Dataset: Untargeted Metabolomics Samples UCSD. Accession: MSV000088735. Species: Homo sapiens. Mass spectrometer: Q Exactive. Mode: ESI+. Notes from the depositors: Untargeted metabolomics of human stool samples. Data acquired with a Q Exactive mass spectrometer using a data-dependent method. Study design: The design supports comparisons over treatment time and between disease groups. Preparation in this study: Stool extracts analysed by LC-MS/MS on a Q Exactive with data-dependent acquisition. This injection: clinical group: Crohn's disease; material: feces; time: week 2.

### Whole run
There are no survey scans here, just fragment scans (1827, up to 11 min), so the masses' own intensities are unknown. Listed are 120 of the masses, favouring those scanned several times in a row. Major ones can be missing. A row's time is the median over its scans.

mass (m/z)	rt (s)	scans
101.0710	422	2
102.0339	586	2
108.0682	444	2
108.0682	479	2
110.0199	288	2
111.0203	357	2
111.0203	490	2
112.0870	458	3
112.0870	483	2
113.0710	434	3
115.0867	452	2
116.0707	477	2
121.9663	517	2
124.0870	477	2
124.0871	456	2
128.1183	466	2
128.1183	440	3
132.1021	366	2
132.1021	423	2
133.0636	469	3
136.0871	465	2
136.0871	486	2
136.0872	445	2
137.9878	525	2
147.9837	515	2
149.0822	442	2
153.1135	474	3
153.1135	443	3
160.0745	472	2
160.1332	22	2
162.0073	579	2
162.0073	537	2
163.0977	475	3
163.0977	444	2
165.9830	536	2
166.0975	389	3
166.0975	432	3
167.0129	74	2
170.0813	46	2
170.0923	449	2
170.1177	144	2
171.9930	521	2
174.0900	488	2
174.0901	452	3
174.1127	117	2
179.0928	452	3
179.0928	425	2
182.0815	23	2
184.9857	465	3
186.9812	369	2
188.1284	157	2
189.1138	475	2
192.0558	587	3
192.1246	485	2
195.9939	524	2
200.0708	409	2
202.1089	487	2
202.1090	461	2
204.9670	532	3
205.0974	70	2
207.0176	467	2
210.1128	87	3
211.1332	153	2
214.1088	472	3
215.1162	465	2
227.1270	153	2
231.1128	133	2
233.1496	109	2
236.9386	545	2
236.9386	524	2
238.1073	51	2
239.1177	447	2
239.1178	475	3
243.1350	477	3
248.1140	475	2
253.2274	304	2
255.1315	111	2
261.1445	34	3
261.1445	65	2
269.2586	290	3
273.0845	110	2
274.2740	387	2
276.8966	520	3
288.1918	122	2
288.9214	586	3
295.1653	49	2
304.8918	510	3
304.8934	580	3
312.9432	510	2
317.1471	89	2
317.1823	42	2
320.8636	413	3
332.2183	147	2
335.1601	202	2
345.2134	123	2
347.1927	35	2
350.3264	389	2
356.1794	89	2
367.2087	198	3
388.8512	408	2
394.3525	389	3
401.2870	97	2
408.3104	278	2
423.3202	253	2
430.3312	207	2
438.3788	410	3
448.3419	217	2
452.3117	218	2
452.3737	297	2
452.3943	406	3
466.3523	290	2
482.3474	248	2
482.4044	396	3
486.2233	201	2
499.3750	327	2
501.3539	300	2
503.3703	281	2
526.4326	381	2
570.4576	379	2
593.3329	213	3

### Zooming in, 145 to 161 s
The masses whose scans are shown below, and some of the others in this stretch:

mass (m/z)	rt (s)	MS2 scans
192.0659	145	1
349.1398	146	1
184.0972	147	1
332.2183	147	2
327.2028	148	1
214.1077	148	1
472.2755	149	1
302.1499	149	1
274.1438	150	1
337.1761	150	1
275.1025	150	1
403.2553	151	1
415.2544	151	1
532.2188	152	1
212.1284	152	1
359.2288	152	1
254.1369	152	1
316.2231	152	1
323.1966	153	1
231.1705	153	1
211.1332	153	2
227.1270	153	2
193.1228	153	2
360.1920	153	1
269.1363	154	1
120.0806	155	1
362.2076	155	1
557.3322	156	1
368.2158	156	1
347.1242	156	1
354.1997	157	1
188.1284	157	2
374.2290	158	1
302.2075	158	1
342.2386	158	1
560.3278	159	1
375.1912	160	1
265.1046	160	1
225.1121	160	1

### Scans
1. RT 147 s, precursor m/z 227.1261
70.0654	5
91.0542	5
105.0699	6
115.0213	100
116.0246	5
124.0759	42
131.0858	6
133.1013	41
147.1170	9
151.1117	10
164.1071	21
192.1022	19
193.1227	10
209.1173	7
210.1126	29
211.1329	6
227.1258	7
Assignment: By mass alone: 151.1117 C10H15O+, 147.1170 C11H15+, 133.1013 C10H13+, 105.0699 C8H9+, 91.0542 C7H7+, 70.0654 C4H8N+. No formula scored well. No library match.

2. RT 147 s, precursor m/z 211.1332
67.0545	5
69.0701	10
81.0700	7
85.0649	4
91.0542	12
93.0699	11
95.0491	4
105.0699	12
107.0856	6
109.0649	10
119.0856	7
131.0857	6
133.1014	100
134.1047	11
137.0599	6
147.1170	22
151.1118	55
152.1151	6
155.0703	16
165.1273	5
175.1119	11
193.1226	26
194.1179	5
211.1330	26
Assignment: Putatively Jasmonic acid (C12H18O3, [M+H]+): CCC=CCC1C(=O)CCC1CC(=O)O. (Lipids and lipid-like molecules / Fatty Acyls).
Assigned peaks:
- 211.1330 C12H19O3+ precursor
- 193.1226 C12H17O2+ (loss of H2O)
- 175.1119 C12H15O+ (loss of 2 H2O)
- 165.1273 C11H17O+ (loss of CH2O2)
- 155.0703 C8H11O3+ (*CC1C(=O)CCC1CC(=O)O)
- 151.1118 C10H15O+ (*C1CCC(=O)C1CC=CCC)
- 147.1170 C11H15+ (loss of CH2O2 + H2O)
- 137.0599 C8H9O2+ (loss of C4H10O)
- 133.1014 C10H13+ (loss of C2H6O3)
- 131.0857 C10H11+
- 119.0856 C9H11+ (loss of C3H8O3)
- 109.0649 C7H9O+
- 107.0856 C8H11+
- 105.0699 C8H9+
- 95.0491 C6H7O+
- 93.0699 C7H9+
- 91.0542 C7H7+
- 85.0649 C5H9O+
- 81.0700 C6H9+
- 69.0701 C5H9+ (*CC=CCC)
- 67.0545 C5H7+

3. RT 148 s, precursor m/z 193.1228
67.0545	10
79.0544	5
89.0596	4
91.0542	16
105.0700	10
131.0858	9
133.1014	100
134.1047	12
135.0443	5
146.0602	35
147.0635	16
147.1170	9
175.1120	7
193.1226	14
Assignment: Elutes with scan 2, and together they fit one molecule, C12H18O3, as [M+H]+ there and [M+H-H2O]+ here. That would make the ion C12H17O2+.
Assigned peaks:
- 193.1226 C12H17O2+ precursor
- 175.1120 C12H15O+ (loss of H2O)
- 147.1170 C11H15+ (loss of CH2O2)
- 135.0443 C8H7O2+ (loss of C4H10)
- 133.1014 C10H13+ (loss of C2H4O2)
- 131.0858 C10H11+ (loss of C2H6O2)
- 105.0700 C8H9+ (loss of C4H8O2)
- 91.0542 C7H7+
- 79.0544 C6H7+
- 67.0545 C5H7+

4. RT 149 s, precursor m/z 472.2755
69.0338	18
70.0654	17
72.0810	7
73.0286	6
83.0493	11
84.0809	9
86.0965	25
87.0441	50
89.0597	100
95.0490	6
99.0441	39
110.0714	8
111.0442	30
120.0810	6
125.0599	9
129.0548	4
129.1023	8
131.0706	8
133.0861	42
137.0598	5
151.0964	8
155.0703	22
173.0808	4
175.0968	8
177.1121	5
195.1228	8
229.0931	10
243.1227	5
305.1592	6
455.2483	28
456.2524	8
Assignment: Ion formula C20H42NO11+; adduct and structure open. (p = 0.97).
Assigned peaks:
- 455.2483 C20H39O11+ (loss of NH3)
- 243.1227 C12H19O5+
- 195.1228 C8H19O5+
- 177.1121 C8H17O4+
- 175.0968 C8H15O4+
- 173.0808 C8H13O4+
- 155.0703 C8H11O3+
- 151.0964 C6H15O4+
- 137.0598 C8H9O2+
- 133.0861 C6H13O3+
- 131.0706 C6H11O3+
- 129.0548 C6H9O3+
- 125.0599 C7H9O2+
- 111.0442 C6H7O2+
- 99.0441 C5H7O2+
- 95.0490 C6H7O+
- 89.0597 C4H9O2+
- 87.0441 C4H7O2+
- 83.0493 C5H7O+
- 73.0286 C3H5O2+
- 69.0338 C4H5O+

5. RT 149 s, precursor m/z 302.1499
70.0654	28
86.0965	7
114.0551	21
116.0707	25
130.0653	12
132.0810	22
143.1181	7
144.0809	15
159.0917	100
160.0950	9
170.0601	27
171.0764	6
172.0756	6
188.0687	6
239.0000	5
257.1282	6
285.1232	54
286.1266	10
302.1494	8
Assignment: Tentative: trp-pro (C16H19N3O3, [M+H]+), NC(Cc1c[nH]c2ccccc12)C(=O)N1CCCC1C(=O)O, or a close isomer.
Assigned peaks:
- 302.1494 C16H20N3O3+ precursor
- 285.1232 C16H17N2O3+ (loss of NH3)
- 257.1282 C15H17N2O2+ (loss of CH3NO)
- 170.0601 C11H8NO+
- 159.0917 C10H11N2+
- 144.0809 C10H10N+
- 132.0810 C9H10N+

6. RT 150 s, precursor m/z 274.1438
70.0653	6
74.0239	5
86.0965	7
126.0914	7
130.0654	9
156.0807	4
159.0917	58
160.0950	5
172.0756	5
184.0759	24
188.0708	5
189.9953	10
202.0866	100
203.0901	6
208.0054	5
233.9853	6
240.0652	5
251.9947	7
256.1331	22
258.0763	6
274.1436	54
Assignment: Likely formula C16H19NO3 ([M+H]+, ion C16H20NO3+). (p = 0.72).
Assigned peaks:
- 274.1436 C16H20NO3+ precursor
- 256.1331 C16H18NO2+ (loss of H2O)
- 202.0866 C12H12NO2+ (loss of C4H8O)
- 188.0708 C11H10NO2+ (loss of C5H10O)
- 184.0759 C12H10NO+ (loss of C4H10O2)
- 172.0756 C11H10NO+
- 156.0807 C11H10N+
- 130.0654 C9H8N+
- 126.0914 C7H12NO+
- 86.0965 C5H12N+
- 74.0239 C2H4NO2+
- 70.0653 C4H8N+
Possible structures (probability):
- COc1c2c(nc3c(C)cccc13)OC(C(C)(C)O)C2 as [M+H]+ (in silico) 0.12
- Edulinine, COc1c(CC(O)C(C)(C)O)c(=O)n(C)c2ccccc12 as [M+H-H2O]+ 0.10
- Orijanone, COc1c(CC(=O)C(C)C)c(=O)n(C)c2ccccc12 as [M+H]+ 0.04
- not listed 0.74

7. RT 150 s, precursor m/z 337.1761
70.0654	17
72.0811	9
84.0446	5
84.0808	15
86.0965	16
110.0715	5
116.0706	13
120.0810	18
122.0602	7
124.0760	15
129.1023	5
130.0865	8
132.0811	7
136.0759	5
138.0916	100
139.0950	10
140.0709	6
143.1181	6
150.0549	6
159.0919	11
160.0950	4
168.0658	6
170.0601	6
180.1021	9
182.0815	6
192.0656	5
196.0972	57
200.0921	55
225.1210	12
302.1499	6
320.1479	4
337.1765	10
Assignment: Likely formula C17H24N2O5 ([M+H]+, ion C17H25N2O5+). A better scan would help confirm this. (p = 0.75).
Assigned peaks:
- 337.1765 C17H25N2O5+ precursor
- 200.0921 C9H14NO4+
- 196.0972 C10H14NO3+
- 192.0656 C10H10NO3+
- 182.0815 C9H12NO3+
- 180.1021 C10H14NO2+
- 170.0601 C11H8NO+
- 168.0658 C8H10NO3+
- 159.0919 C10H11N2+
- 150.0549 C8H8NO2+
- 143.1181 C7H15N2O+
- 140.0709 C7H10NO2+
- 138.0916 C8H12NO+
- 136.0759 C8H10NO+
- 132.0811 C9H10N+
- 130.0865 C6H12NO2+
- 129.1023 C6H13N2O+
- 124.0760 C7H10NO+
- 122.0602 C7H8NO+
- 120.0810 C8H10N+
- 116.0706 C5H10NO2+
- 86.0965 C5H12N+
- 84.0808 C5H10N+
- 84.0446 C4H6NO+
- 72.0811 C4H10N+
- 70.0654 C4H8N+
Possible structures for C17H24N2O5 [M+H]+ (probability):
- C[N+](C)(C)CC(CC(=O)[O-])OC(=O)CCC(=O)Nc1ccccc1 (in silico) 0.16
- not listed 0.84

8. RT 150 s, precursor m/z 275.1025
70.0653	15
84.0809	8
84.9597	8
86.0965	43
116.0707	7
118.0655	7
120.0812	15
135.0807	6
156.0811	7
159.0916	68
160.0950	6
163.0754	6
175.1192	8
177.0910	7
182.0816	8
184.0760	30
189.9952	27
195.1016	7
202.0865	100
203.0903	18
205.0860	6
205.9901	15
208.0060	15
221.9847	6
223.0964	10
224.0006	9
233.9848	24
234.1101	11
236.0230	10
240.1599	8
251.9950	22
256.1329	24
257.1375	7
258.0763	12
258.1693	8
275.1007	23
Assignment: Best ion formula, uncertain: C14H15N2O4+. (p = 0.57).
Assigned peaks:
- 275.1007 C14H15N2O4+ precursor
- 258.0763 C14H12NO4+ (loss of NH3)
- 205.0860 C12H13O3+ (loss of C2H2N2O)
- 202.0865 C12H12NO2+ (loss of C2H3NO2)
- 184.0760 C12H10NO+ (loss of C2H5NO3)
- 182.0816 C9H12NO3+ (loss of C5H3NO)
- 177.0910 C11H13O2+ (loss of C3H2N2O2)
- 163.0754 C10H11O2+
- 159.0916 C10H11N2+
- 156.0811 C11H10N+
- 135.0807 C9H11O+
- 120.0812 C8H10N+
- 118.0655 C8H8N+
- 116.0707 C5H10NO2+
- 84.0809 C5H10N+
- 70.0653 C4H8N+

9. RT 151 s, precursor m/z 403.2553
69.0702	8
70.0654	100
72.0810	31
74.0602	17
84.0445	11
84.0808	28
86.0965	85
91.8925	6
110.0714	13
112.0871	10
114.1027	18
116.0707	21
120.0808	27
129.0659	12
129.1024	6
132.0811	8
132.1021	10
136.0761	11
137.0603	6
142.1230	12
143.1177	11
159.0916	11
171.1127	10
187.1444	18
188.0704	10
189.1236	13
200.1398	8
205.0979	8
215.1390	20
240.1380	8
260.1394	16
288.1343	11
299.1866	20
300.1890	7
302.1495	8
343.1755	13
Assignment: Likely formula C18H34N4O6 ([M+H]+, ion C18H35N4O6+). (p = 0.74).
Assigned peaks:
- 240.1380 C16H18NO+
- 215.1390 C10H19N2O3+
- 205.0979 C11H13N2O2+
- 200.1398 C9H18N3O2+
- 189.1236 C8H17N2O3+
- 188.0704 C11H10NO2+
- 187.1444 C9H19N2O2+
- 171.1127 C8H15N2O2+
- 159.0916 C10H11N2+
- 143.1177 C7H15N2O+
- 142.1230 C8H16NO+
- 137.0603 C8H9O2+
- 136.0761 C8H10NO+
- 132.1021 C6H14NO2+
- 132.0811 C9H10N+
- 129.1024 C6H13N2O+
- 129.0659 C5H9N2O2+
- 120.0808 C8H10N+
- 116.0707 C5H10NO2+
- 114.1027 C5H12N3+
- 112.0871 C5H10N3+
- 110.0714 C5H8N3+
- 86.0965 C5H12N+
- 84.0808 C5H10N+
- 84.0445 C4H6NO+
- 74.0602 C3H8NO+
- 72.0810 C4H10N+
- 70.0654 C4H8N+
- 69.0702 C5H9+

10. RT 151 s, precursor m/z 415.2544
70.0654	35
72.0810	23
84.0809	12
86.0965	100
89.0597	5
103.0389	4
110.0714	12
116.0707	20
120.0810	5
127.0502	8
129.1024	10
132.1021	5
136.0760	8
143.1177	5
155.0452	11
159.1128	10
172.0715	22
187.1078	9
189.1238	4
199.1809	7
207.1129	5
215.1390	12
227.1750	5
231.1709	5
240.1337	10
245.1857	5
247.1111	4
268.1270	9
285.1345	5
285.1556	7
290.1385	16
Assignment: Likely formula C19H34N4O6 ([M+H]+, ion C19H35N4O6+). A better scan would help confirm this. (p = 0.74).
Assigned peaks:
- 290.1385 C16H20NO4+
- 285.1556 C12H21N4O4+
- 285.1345 C14H21O6+
- 245.1857 C12H25N2O3+
- 240.1337 C11H18N3O3+
- 231.1709 C11H23N2O3+
- 227.1750 C12H23N2O2+
- 215.1390 C10H19N2O3+
- 207.1129 C11H15N2O2+
- 199.1809 C11H23N2O+
- 189.1238 C8H17N2O3+
- 187.1078 C8H15N2O3+
- 172.0715 C6H10N3O3+
- 159.1128 C7H15N2O2+
- 155.0452 C6H7N2O3+
- 143.1177 C7H15N2O+
- 136.0760 C8H10NO+
- 132.1021 C6H14NO2+
- 129.1024 C6H13N2O+
- 127.0502 C5H7N2O2+
- 120.0810 C8H10N+
- 116.0707 C5H10NO2+
- 110.0714 C5H8N3+
- 103.0389 C4H7O3+
- 89.0597 C4H9O2+
- 86.0965 C5H12N+
- 84.0809 C5H10N+
- 72.0810 C4H10N+
- 70.0654 C4H8N+

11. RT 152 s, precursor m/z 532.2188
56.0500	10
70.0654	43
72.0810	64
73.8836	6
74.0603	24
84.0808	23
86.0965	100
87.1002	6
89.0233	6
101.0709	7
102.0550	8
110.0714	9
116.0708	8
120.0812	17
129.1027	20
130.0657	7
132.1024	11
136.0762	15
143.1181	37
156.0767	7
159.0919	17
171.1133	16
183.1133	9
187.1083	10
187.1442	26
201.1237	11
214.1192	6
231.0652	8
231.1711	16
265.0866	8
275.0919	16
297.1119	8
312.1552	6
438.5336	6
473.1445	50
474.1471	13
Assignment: Mass differences fit C3H9N to 473.1445. By mass alone: 171.1133 C8H15N2O2+, 159.0919 C10H11N2+, 156.0767 C6H10N3O2+, 143.1181 C7H15N2O+, 136.0762 C8H10NO+, 132.1024 C6H14NO2+, 130.0657 C9H8N+, 129.1027 C6H13N2O+, 120.0812 C8H10N+, 116.0708 C5H10NO2+, 110.0714 C5H8N3+, 102.0550 C4H8NO2+, 101.0709 C4H9N2O+, 89.0233 C3H5O3+, 86.0965 C5H12N+, 84.0808 C5H10N+, 74.0603 C3H8NO+, 72.0810 C4H10N+, 70.0654 C4H8N+, 56.0500 C3H6N+. Possible markers: 159.0919 (tryptophan immonium), 120.0812 (phenylalanine immonium), 86.0965 (leucine or isoleucine immonium). Candidate ion formulas, none certain: C28H30N5O6+, score 0.12. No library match.

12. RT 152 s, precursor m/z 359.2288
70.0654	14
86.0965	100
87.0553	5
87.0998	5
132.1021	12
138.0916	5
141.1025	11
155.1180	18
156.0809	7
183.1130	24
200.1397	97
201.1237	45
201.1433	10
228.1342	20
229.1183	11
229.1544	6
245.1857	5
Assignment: [M+H]+ of C16H30N4O5; a weak lead is Asn-Leu-Ile, CCC(C)C(NC(=O)C(CC(C)C)NC(=O)C(N)CC(N)=O)C(=O)O or something close to it. (p = 0.52). Likely class: Polypeptides.
Assigned peaks:
- 245.1857 C12H25N2O3+
- 229.1544 C11H21N2O3+
- 229.1183 C10H17N2O4+
- 228.1342 C10H18N3O3+
- 201.1237 C9H17N2O3+
- 200.1397 C9H18N3O2+
- 183.1130 C9H15N2O2+
- 156.0809 C11H10N+
- 155.1180 C8H15N2O+
- 141.1025 C7H13N2O+
- 138.0916 C8H12NO+
- 132.1021 C6H14NO2+
- 87.0553 C3H7N2O+
- 86.0965 C5H12N+
- 70.0654 C4H8N+

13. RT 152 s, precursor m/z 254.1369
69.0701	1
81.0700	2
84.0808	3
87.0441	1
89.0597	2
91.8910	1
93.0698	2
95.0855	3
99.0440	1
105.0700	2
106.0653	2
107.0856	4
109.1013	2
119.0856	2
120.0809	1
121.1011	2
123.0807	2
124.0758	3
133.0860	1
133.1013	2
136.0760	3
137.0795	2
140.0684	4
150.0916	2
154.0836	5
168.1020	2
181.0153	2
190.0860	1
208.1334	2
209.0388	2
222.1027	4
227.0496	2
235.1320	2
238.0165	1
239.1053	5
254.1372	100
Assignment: By mass alone: 133.1013 C10H13+, 133.0860 C6H13O3+, 124.0758 C7H10NO+, 121.1011 C9H13+, 120.0809 C8H10N+, 119.0856 C9H11+, 109.1013 C8H13+, 107.0856 C8H11+, 106.0653 C7H8N+, 105.0700 C8H9+, 99.0440 C5H7O2+, 95.0855 C7H11+, 93.0698 C7H9+, 89.0597 C4H9O2+, 87.0441 C4H7O2+, 84.0808 C5H10N+, 81.0700 C6H9+, 69.0701 C5H9+. Possible markers: 133.0860 (polyethylene glycol unit), 120.0809 (phenylalanine immonium), 89.0597 (polyethylene glycol unit). No formula scored well. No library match.

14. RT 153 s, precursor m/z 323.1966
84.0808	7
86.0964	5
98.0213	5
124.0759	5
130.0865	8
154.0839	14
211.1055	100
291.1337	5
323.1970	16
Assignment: Best ion formula, uncertain: C17H27N2O4+. A better scan would help confirm this. Much of the strong signal is not assigned to this ion.

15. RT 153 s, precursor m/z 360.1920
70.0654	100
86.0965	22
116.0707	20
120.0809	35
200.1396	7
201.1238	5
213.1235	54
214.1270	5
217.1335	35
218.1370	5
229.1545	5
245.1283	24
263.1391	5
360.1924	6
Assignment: [M+H]+ of C19H25N3O4; probably Phe-Pro-Pro, NC(Cc1ccccc1)C(=O)N1CCCC1C(=O)N1CCCC1C(=O)O or a near isomer. (p = 0.73). Likely class: Polypeptides.
Assigned peaks:
- 360.1924 C19H26N3O4+ precursor
- 263.1391 C14H19N2O3+ (loss of C5H7NO)
- 245.1283 C14H17N2O2+
- 229.1545 C11H21N2O3+
- 217.1335 C13H17N2O+
- 213.1235 C10H17N2O3+
- 201.1238 C9H17N2O3+
- 200.1396 C9H18N3O2+
- 120.0809 C8H10N+
- 116.0707 C5H10NO2+
- 86.0965 C5H12N+
- 70.0654 C4H8N+

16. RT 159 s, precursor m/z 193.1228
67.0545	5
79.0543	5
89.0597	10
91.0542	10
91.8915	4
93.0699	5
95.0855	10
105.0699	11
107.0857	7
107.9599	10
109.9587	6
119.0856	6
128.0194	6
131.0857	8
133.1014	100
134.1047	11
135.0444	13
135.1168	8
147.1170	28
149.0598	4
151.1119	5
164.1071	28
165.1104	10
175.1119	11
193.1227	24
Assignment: Elutes with scan 2, and the two masses fit one molecule, C12H18O3, as [M+H]+ there and [M+H-H2O]+ here. That would make the ion C12H17O2+.
Assigned peaks:
- 193.1227 C12H17O2+ precursor
- 175.1119 C12H15O+ (loss of H2O)
- 151.1119 C10H15O+ (loss of C2H2O)
- 149.0598 C9H9O2+ (loss of C3H8)
- 147.1170 C11H15+ (loss of CH2O2)
- 135.1168 C10H15+ (loss of C2H2O2)
- 135.0444 C8H7O2+ (loss of C4H10)
- 133.1014 C10H13+ (loss of C2H4O2)
- 131.0857 C10H11+ (loss of C2H6O2)
- 119.0856 C9H11+ (loss of C3H6O2)
- 107.0857 C8H11+ (loss of C4H6O2)
- 105.0699 C8H9+ (loss of C4H8O2)
- 95.0855 C7H11+ (loss of C5H6O2)
- 93.0699 C7H9+
- 91.0542 C7H7+
- 79.0543 C6H7+
- 67.0545 C5H7+

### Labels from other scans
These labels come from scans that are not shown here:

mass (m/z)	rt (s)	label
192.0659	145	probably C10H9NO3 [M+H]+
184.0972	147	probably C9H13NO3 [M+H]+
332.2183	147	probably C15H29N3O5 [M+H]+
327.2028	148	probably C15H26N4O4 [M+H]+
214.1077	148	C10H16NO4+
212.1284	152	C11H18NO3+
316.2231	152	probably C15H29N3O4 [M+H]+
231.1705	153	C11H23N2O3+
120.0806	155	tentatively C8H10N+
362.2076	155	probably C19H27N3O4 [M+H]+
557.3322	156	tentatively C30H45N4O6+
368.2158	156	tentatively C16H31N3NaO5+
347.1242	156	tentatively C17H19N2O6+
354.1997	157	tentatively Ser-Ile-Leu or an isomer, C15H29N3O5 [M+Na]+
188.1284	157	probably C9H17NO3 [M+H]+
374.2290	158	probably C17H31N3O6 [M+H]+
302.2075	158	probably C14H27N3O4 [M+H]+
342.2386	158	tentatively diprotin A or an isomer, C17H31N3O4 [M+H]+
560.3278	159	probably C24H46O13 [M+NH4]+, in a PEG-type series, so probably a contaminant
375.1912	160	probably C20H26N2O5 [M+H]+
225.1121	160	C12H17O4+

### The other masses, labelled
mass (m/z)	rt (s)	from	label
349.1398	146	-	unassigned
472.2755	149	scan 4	C20H42NO11+, in a PEG-type series, so probably a contaminant
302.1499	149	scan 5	tentatively trp-pro or an isomer, C16H19N3O3 [M+H]+
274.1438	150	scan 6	probably C16H19NO3 [M+H]+
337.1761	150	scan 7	probably C17H24N2O5 [M+H]+
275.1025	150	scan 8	tentatively C14H15N2O4+
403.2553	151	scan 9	probably C18H34N4O6 [M+H]+
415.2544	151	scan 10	probably C19H34N4O6 [M+H]+
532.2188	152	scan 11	unassigned
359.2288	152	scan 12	tentatively Asn-Leu-Ile or an isomer, C16H30N4O5 [M+H]+
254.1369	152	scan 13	unassigned
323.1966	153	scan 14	tentatively C17H27N2O4+ (the spectrum may be mixed)
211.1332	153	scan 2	putatively Jasmonic acid, C12H18O3 [M+H]+
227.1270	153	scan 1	unassigned
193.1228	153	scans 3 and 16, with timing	probably [M+H-H2O]+ of the molecule that gives 211.1332 (putatively Jasmonic acid)
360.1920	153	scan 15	likely Phe-Pro-Pro or an isomer, C19H25N3O4 [M+H]+
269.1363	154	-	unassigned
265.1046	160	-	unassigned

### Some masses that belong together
- At 153 s, 2 masses probably come from one molecule, putatively Jasmonic acid (C12H18O3): 211.1332 [M+H]+ and 193.1228 [M+H-H2O]+.